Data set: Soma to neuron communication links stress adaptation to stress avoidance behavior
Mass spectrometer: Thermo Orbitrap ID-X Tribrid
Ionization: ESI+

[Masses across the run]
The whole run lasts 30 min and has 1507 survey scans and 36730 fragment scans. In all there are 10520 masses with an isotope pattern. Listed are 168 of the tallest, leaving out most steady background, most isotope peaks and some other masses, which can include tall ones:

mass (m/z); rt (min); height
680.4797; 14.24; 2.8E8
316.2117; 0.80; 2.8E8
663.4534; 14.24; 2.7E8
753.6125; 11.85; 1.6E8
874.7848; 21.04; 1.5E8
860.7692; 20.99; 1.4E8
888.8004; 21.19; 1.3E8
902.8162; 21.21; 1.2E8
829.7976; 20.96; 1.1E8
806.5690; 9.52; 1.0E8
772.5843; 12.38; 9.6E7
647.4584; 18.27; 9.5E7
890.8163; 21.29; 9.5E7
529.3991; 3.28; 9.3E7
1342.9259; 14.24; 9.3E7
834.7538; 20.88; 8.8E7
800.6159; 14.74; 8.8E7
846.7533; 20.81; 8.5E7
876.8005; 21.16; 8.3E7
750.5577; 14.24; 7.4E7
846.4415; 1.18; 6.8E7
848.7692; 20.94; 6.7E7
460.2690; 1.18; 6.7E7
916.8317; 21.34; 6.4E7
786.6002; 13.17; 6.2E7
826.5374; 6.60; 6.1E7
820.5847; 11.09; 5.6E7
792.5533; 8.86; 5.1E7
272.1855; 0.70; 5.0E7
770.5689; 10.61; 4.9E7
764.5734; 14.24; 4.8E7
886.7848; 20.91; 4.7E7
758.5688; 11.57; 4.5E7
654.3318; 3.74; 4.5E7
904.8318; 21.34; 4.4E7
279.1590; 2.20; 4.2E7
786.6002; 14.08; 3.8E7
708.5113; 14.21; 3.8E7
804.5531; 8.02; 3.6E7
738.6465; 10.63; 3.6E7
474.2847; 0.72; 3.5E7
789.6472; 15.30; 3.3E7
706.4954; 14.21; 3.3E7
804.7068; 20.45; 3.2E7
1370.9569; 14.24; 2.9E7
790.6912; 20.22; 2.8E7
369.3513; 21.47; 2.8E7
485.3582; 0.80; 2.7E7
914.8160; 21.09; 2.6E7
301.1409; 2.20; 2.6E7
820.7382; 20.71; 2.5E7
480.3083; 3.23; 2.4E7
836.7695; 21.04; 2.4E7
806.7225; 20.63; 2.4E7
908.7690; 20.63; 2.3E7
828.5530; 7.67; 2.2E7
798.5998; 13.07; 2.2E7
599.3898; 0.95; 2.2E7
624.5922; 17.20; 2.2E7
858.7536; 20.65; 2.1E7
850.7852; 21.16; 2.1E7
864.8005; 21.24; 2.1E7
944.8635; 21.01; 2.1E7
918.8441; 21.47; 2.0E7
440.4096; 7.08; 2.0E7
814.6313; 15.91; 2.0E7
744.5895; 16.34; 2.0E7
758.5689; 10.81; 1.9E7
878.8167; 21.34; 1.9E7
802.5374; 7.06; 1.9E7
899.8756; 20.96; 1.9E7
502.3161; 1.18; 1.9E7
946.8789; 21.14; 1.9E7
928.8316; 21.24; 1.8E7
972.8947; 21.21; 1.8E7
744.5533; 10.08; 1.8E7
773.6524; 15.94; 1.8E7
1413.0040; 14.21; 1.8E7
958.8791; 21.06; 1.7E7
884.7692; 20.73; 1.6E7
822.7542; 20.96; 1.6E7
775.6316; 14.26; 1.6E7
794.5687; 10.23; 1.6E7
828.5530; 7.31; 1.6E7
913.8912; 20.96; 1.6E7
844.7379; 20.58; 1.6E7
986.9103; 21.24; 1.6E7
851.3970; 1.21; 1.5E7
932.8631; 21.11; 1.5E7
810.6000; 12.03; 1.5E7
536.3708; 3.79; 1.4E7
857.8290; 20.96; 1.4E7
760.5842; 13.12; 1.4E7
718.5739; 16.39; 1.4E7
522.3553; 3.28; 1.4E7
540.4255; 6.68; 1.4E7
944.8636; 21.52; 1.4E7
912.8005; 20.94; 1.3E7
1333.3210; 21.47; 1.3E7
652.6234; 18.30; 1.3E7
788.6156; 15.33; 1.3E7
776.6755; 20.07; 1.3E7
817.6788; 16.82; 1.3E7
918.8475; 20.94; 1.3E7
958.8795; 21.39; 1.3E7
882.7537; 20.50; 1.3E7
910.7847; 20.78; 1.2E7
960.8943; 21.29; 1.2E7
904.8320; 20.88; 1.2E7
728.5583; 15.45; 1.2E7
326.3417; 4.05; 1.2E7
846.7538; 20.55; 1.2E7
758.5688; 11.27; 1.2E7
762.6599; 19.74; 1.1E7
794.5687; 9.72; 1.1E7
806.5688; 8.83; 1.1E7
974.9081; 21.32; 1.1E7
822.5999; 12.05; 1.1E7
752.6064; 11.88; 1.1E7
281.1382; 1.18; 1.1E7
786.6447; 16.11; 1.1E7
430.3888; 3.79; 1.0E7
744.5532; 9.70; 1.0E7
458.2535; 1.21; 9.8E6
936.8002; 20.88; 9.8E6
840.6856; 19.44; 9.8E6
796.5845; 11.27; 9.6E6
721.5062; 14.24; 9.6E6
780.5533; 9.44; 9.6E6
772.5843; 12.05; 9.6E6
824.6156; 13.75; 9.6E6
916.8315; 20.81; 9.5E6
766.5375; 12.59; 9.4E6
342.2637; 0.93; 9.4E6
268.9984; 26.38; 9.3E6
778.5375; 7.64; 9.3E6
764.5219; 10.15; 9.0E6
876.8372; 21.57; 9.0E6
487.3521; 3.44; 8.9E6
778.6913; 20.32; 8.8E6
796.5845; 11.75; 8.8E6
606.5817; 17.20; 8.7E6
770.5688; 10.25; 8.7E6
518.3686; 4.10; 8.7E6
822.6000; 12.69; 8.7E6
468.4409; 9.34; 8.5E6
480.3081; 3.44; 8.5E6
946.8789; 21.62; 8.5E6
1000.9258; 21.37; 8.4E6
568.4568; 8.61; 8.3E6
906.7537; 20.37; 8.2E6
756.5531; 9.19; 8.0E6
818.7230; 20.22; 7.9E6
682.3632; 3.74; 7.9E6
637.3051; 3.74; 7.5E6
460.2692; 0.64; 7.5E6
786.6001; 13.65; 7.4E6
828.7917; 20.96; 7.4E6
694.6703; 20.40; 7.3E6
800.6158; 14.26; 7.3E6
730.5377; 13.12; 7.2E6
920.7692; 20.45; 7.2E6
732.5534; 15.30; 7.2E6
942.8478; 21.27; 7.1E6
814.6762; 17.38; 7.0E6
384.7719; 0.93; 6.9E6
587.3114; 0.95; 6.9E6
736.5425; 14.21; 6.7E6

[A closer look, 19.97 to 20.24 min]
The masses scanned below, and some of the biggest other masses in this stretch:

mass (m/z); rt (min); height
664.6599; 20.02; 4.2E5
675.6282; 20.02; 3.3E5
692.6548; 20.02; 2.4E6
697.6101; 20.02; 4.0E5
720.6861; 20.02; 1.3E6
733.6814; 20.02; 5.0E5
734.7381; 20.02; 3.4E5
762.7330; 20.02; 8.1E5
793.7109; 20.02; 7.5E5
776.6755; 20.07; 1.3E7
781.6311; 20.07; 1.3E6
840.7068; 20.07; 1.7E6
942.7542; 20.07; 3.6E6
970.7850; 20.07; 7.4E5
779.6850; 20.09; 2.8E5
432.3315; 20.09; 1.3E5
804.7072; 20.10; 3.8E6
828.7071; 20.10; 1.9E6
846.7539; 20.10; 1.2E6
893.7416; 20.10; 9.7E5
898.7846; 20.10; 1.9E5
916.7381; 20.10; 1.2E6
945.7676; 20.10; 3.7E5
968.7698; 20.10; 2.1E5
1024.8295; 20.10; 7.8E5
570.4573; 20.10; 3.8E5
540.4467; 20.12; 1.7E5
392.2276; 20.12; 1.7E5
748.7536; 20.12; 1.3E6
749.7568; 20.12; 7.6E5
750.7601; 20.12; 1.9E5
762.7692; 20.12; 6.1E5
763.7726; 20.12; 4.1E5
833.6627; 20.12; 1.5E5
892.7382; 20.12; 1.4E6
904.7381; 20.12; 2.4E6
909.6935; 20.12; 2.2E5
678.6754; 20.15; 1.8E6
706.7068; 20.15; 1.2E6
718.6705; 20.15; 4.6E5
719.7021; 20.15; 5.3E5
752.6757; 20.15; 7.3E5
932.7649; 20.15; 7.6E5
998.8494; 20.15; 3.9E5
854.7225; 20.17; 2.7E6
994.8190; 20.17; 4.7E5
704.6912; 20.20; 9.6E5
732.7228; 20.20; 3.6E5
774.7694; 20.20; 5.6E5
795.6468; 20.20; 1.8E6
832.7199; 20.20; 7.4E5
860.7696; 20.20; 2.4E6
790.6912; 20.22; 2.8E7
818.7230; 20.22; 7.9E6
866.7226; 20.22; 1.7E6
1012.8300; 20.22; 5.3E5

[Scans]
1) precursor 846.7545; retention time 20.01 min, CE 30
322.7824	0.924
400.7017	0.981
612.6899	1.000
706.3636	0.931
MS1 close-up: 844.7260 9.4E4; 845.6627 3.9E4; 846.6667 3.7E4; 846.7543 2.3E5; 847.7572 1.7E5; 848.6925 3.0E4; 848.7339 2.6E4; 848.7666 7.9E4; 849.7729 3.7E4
Ion formula probably C53H100NO6+. A better scan would help confirm this.

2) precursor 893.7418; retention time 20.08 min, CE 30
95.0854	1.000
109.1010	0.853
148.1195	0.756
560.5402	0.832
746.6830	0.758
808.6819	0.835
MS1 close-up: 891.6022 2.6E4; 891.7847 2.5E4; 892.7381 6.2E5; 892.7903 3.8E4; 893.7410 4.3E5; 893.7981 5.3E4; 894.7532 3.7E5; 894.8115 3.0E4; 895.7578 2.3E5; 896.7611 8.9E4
Composition C57H98NO6+; not identified further. Confidence 0.97. Class: Glycerolipids. The selected precursor is its M+1 isotope peak.

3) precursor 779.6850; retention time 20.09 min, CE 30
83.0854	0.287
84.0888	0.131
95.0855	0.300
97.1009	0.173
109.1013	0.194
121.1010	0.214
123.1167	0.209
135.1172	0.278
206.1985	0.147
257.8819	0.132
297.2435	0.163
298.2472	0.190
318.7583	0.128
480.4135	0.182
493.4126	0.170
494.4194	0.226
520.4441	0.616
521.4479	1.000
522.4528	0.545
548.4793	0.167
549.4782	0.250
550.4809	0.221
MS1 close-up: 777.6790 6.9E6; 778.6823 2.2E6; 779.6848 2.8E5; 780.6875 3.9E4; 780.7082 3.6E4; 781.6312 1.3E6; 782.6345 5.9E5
Small ions: 123.1167 C9H15+, 121.1010 C9H13+, 109.1013 C8H13+, 97.1009 C7H13+, 95.0855 C7H11+, 83.0854 C6H11+. Formula: undetermined. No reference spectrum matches.

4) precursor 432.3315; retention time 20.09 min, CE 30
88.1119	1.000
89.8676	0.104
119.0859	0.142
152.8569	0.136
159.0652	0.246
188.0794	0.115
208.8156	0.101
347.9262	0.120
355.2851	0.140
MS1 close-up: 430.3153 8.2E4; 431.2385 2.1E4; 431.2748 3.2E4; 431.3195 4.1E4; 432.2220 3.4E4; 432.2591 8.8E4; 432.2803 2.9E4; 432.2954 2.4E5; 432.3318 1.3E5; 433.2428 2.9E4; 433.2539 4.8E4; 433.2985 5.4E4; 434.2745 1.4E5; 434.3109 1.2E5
Small ions: 159.0652 C7H11O4+, 88.1119 C5H14N+. Candidate ion formulas, none certain: C23H46NO6+ 0.29. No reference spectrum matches. The spectrum may be mixed.

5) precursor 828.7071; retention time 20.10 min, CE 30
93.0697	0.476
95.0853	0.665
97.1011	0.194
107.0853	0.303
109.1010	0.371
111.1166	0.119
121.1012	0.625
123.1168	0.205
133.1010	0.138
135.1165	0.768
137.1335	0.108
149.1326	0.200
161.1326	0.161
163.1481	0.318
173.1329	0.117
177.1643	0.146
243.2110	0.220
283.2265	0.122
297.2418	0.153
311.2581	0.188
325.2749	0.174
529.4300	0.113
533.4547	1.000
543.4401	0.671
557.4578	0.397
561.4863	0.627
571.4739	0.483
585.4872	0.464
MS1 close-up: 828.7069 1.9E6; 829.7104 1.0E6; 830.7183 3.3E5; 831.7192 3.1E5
Level 3: TG 49:5 | C52H90O6 | [M+NH4]+. Sum composition; the individual chains are not resolved.
Assigned peaks:
93.0697 C7H9+
95.0853 C7H11+
97.1011 C7H13+
107.0853 C8H11+
109.1010 C8H13+
111.1166 C8H15+
121.1012 C9H13+
123.1168 C9H15+
133.1010 C10H13+
135.1165 C10H15+
149.1326 C11H17+
161.1326 C12H17+
163.1481 C12H19+
173.1329 C13H17+
177.1643 C13H21+
243.2110 C18H27+
283.2265 C17H31O3+
297.2418 C18H33O3+
311.2581 C19H35O3+
325.2749 C23H35N+•
533.4547 C34H61O4+
543.4401 C35H59O4+
561.4863 C36H65O4+
585.4872 C38H65O4+

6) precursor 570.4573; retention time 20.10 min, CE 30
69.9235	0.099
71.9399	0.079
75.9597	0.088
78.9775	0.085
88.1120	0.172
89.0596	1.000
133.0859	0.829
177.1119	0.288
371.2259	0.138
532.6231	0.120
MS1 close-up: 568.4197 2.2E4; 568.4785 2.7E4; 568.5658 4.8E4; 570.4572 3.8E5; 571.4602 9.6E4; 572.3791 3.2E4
C29H64NO9+; most likely C29H60O9 as [M+NH4]+. No structure assigned. Confidence 0.93. Class: Organooxygen compounds.
Candidates for C29H60O9 [M+NH4]+, with the chance of each:
CCCCCCCCCCCC(C)OCCOCCOCCOCCOCCOCCOCCOCCO (26%)
CCCCCCCCCCCCCOCCOCCOCCOCCOCCOCCOCCOCCO (14%)
CCCCCCCCCCC(CC)OCCOCCOCCOCCOCCOCCOCCOCCO (in silico) (4%)
CCCCCCC(CCCCCC)OCCOCCOCCOCCOCCOCCOCCOCCO (in silico) (3%)
none of these (53%)
Assigned peaks:
89.0596 C4H9O2+
133.0859 C6H13O3+
177.1119 C8H17O4+
371.2259 C16H35O9+ (C13H29N lost)

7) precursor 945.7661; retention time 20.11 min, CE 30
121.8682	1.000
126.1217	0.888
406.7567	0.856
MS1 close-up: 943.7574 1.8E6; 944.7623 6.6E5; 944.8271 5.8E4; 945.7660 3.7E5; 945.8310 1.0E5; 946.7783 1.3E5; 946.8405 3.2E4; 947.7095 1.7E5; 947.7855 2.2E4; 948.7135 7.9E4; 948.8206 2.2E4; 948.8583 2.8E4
Ion formula probably C60H101N2O6+. This ion alone may not settle the call. Much of the strong signal is not assigned to this ion.

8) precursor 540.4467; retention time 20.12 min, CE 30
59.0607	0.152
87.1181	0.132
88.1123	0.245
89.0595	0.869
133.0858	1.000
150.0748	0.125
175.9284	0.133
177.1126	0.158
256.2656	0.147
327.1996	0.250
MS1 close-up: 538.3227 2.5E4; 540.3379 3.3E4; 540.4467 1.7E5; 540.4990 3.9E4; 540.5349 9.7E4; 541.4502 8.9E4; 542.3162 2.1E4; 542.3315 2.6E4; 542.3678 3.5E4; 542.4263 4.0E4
Composition C28H62NO8+; not identified further. Confidence 0.98. Class: Organooxygen compounds.
Assigned peaks:
150.0748 C5H12NO4+

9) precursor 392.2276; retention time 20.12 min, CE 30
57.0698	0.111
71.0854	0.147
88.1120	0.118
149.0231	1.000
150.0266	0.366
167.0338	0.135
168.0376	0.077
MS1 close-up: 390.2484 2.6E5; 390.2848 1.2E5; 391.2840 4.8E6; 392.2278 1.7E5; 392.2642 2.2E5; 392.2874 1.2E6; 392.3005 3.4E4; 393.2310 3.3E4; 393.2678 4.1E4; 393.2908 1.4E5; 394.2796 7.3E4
Ion formula probably C18H34NO8+. This spectrum alone may not be enough to confirm it. Confidence 0.68. The spectrum may be mixed.
Assigned peaks:
57.0698 C4H9+
71.0854 C5H11+
149.0231 C8H5O3+
167.0338 C8H7O4+

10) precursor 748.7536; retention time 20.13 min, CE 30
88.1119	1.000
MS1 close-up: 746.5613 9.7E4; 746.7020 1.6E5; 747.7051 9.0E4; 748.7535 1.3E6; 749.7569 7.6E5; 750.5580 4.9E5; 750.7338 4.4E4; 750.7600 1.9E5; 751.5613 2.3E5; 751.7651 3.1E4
Ion formula probably C49H98NO3+. A better scan would help confirm this. Confidence 0.71.
Assigned peaks:
88.1119 C5H14N+

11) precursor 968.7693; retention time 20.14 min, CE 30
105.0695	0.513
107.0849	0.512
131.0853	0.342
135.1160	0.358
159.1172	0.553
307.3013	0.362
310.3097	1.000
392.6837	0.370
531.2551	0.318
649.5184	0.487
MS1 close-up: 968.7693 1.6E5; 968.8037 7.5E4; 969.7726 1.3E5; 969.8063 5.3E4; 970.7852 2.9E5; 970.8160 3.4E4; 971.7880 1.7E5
Ion formula probably C63H102NO6+. Confidence 0.69.
Assigned peaks:
105.0695 C8H9+
107.0849 C8H11+
131.0853 C10H11+
135.1160 C10H15+
159.1172 C12H15+
310.3097 C20H40NO+
649.5184 C43H69O4+

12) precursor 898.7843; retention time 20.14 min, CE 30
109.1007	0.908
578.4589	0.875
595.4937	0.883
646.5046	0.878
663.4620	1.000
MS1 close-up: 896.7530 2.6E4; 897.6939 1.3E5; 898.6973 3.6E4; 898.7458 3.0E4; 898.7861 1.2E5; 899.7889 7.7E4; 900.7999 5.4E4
Ion formula probably C57H104NO6+. A better scan would help confirm this. Confidence 0.74.
Assigned peaks:
109.1007 C8H13+
595.4937 C36H67O6+
646.5046 C39H68NO6+

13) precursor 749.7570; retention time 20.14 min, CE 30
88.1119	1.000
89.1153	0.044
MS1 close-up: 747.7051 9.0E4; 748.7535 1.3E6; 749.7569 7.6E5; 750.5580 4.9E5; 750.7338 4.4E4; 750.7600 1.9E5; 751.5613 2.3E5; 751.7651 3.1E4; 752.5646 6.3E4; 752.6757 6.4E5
Ion formula probably C49H98NO3+. The selected precursor is its M+1 isotope peak. Confidence 0.71.

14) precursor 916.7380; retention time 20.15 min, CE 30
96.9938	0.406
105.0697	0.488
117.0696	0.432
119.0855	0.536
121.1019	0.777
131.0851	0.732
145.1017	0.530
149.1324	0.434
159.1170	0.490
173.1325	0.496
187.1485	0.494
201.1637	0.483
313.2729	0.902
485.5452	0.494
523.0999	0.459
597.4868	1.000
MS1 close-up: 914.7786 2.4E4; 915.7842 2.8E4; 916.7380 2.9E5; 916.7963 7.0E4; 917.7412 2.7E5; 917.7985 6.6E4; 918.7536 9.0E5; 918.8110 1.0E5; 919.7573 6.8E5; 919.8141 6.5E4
Ion formula probably C59H98NO6+.
Assigned peaks:
105.0697 C8H9+
117.0696 C9H9+
119.0855 C9H11+
121.1019 C9H13+
131.0851 C10H11+
145.1017 C11H13+
149.1324 C11H17+
159.1170 C12H15+
173.1325 C13H17+
187.1485 C14H19+
201.1637 C15H21+
313.2729 C19H37O3+
597.4868 C39H65O4+

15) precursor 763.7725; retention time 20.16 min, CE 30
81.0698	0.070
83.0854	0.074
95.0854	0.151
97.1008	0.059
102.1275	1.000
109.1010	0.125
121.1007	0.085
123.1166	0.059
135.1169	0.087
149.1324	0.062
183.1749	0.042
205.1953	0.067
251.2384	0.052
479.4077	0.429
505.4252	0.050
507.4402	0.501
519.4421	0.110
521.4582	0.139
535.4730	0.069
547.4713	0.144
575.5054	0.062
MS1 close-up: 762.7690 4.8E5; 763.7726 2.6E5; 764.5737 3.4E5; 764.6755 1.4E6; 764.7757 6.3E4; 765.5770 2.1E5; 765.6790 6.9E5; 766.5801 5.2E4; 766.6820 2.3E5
Ion formula probably C50H100NO3+. The selected precursor is its M+1 isotope peak.

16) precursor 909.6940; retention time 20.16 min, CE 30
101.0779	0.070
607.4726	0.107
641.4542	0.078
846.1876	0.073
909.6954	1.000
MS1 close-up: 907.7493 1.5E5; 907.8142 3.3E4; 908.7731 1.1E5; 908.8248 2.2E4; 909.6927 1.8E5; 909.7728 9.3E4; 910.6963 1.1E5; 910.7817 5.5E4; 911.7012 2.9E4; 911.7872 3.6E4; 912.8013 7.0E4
Ion formula probably C58H94NaO6+.
Assigned peaks:
607.4726 C40H63O4+
909.6954 C58H94NaO6+ (precursor)

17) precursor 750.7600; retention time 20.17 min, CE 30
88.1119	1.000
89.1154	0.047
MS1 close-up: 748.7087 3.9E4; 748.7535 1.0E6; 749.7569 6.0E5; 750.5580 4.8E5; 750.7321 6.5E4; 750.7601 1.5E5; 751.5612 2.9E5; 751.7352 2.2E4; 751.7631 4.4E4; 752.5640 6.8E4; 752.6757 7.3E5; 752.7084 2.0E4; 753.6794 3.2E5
Small ions: 88.1119 C5H14N+. Candidate ion formulas, none certain: C51H96N3+ 0.20. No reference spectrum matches. The spectrum may be mixed.

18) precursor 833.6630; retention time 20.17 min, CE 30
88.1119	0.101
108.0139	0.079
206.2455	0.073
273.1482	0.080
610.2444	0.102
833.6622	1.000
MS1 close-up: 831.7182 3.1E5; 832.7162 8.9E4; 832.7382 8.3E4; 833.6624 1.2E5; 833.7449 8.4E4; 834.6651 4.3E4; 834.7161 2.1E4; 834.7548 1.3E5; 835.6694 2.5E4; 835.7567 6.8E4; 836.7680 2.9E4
Comes out with scan 5, and the two masses fit one molecule, C52H90O6, as [M+NH4]+ there and [M+Na]+ here. That would make the ion C52H90NaO6+.

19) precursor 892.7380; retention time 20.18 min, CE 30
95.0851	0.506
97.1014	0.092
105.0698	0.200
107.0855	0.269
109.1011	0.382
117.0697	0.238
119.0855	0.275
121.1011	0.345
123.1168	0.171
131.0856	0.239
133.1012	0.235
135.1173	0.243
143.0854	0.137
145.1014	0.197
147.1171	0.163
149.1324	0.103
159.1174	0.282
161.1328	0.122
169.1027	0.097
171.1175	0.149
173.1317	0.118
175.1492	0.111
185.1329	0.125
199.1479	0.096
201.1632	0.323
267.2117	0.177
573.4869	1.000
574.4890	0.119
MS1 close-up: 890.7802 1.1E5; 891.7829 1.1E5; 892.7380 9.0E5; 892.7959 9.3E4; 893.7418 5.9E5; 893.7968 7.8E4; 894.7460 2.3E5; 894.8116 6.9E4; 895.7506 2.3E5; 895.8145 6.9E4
Ion formula probably C57H98NO6+.
Assigned peaks:
95.0851 C7H11+
97.1014 C7H13+
105.0698 C8H9+
107.0855 C8H11+
109.1011 C8H13+
117.0697 C9H9+
119.0855 C9H11+
121.1011 C9H13+
123.1168 C9H15+
131.0856 C10H11+
133.1012 C10H13+
135.1173 C10H15+
143.0854 C11H11+
145.1014 C11H13+
147.1171 C11H15+
149.1324 C11H17+
159.1174 C12H15+
161.1328 C12H17+
171.1175 C13H15+
173.1317 C13H17+
185.1329 C14H17+
199.1479 C15H19+
201.1632 C15H21+
573.4869 C37H65O4+

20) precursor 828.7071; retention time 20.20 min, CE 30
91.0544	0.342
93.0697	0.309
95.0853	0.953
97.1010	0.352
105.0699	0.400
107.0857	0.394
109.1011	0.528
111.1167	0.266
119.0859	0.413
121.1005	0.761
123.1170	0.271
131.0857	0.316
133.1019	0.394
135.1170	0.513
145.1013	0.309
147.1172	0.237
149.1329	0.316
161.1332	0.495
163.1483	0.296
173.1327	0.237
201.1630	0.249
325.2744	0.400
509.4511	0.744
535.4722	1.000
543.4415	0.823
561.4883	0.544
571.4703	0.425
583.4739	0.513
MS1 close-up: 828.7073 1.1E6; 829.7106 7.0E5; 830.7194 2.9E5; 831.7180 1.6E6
triacylglycerol; TG 49:5; C52H90O6; [M+NH4]+.
Assigned peaks:
91.0544 C7H7+
93.0697 C7H9+
95.0853 C7H11+
97.1010 C7H13+
105.0699 C8H9+
107.0857 C8H11+
109.1011 C8H13+
111.1167 C8H15+
119.0859 C9H11+
121.1005 C9H13+
123.1170 C9H15+
131.0857 C10H11+
133.1019 C10H13+
135.1170 C10H15+
145.1013 C11H13+
147.1172 C11H15+
149.1329 C11H17+
163.1483 C12H19+
173.1327 C13H17+
201.1630 C15H21+
535.4722 C34H63O4+
561.4883 C36H65O4+
571.4703 C37H63O4+

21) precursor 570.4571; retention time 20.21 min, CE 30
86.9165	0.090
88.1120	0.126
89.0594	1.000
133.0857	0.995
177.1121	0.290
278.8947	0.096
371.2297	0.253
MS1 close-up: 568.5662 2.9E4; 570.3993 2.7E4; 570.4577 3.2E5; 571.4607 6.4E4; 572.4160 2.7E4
C29H64NO9+; most likely C29H60O9 as [M+NH4]+. No structure assigned. Confidence 0.94. Class: Organooxygen compounds.
Candidates for C29H60O9 [M+NH4]+, with the chance of each:
CCCCCCCCCCCC(C)OCCOCCOCCOCCOCCOCCOCCOCCO (26%)
CCCCCCCCCCCCCOCCOCCOCCOCCOCCOCCOCCOCCO (14%)
CCCCCCCCCCC(CC)OCCOCCOCCOCCOCCOCCOCCOCCO (in silico) (4%)
CCCCCCC(CCCCCC)OCCOCCOCCOCCOCCOCCOCCOCCO (in silico) (3%)
none of these (53%)
Assigned peaks:
89.0594 C4H9O2+
133.0857 C6H13O3+
177.1121 C8H17O4+

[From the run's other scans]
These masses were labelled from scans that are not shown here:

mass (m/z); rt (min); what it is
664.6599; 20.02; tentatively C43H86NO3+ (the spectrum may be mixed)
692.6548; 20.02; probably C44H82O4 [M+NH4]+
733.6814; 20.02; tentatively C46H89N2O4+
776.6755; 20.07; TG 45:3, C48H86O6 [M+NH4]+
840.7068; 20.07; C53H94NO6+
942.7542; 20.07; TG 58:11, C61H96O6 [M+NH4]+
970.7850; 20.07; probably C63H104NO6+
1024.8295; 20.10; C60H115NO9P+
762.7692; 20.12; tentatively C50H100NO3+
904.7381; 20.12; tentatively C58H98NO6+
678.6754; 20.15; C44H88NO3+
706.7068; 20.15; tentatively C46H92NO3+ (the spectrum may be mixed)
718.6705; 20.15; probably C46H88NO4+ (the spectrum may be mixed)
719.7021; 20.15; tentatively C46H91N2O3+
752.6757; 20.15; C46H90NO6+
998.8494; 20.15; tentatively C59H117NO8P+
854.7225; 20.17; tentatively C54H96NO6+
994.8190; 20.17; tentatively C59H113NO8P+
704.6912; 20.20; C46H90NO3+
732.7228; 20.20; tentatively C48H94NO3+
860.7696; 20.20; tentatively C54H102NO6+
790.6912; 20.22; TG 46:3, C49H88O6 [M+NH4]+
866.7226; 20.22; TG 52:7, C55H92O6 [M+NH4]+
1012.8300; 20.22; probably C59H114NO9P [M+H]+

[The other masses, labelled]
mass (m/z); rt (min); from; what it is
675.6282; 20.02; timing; probably [M+H]+ of the molecule that gives 692.6548 (C44H82O4)
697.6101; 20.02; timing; probably [M+Na]+ of the molecule that gives 692.6548 (C44H82O4)
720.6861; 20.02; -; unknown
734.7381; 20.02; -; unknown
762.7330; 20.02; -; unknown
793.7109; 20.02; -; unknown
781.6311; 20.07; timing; probably [M+Na]+ of the molecule that gives 776.6755 (TG 45:3)
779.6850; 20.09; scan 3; unknown
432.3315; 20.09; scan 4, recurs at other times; unknown (perhaps background, or a peak's tail)
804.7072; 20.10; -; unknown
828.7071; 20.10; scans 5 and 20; TG 49:5, C52H90O6 [M+NH4]+
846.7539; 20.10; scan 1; tentatively C53H100NO6+
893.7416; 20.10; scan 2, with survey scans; probably an isotope peak of 892.7382
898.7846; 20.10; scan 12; tentatively C57H104NO6+
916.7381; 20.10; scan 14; tentatively C59H98NO6+
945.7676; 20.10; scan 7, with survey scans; probably an isotope peak of 942.7542, and not the ion that its scan alone suggests
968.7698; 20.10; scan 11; tentatively C63H102NO6+
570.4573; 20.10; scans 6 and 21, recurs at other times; probably C29H60O9 [M+NH4]+ (perhaps background, or a peak's tail)
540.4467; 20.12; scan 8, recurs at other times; C28H62NO8+ (perhaps background, or a peak's tail)
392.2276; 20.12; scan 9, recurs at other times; tentatively C18H34NO8+ (the spectrum may be mixed) (perhaps background, or a peak's tail)
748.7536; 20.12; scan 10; tentatively C49H98NO3+
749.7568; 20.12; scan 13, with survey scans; probably an isotope peak of 748.7536
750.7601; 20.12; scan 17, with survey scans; probably an isotope peak of 748.7536
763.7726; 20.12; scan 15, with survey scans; probably an isotope peak of 762.7692
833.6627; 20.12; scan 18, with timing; probably [M+Na]+ of the molecule that gives 828.7071 (TG 49:5)
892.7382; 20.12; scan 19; tentatively C57H98NO6+
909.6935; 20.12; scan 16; tentatively C58H94NaO6+
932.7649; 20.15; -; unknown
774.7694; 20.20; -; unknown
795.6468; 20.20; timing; probably [M+Na]+ of the molecule that gives 790.6912 (TG 46:3)
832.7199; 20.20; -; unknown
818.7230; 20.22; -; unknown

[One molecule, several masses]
- At 20.02 min, 3 masses probably come from one molecule, C44H82O4: 692.6548 [M+NH4]+, 675.6282 [M+H]+ and 697.6101 [M+Na]+.
- At 20.07 min, 2 masses probably come from one molecule, TG 45:3 (C48H86O6): 776.6755 [M+NH4]+ and 781.6311 [M+Na]+.
- At 20.10 min, 2 masses probably come from one molecule, TG 49:5 (C52H90O6): 828.7071 [M+NH4]+ and 833.6627 [M+Na]+.
- At 20.22 min, 2 masses probably come from one molecule, TG 46:3 (C49H88O6): 790.6912 [M+NH4]+ and 795.6468 [M+Na]+.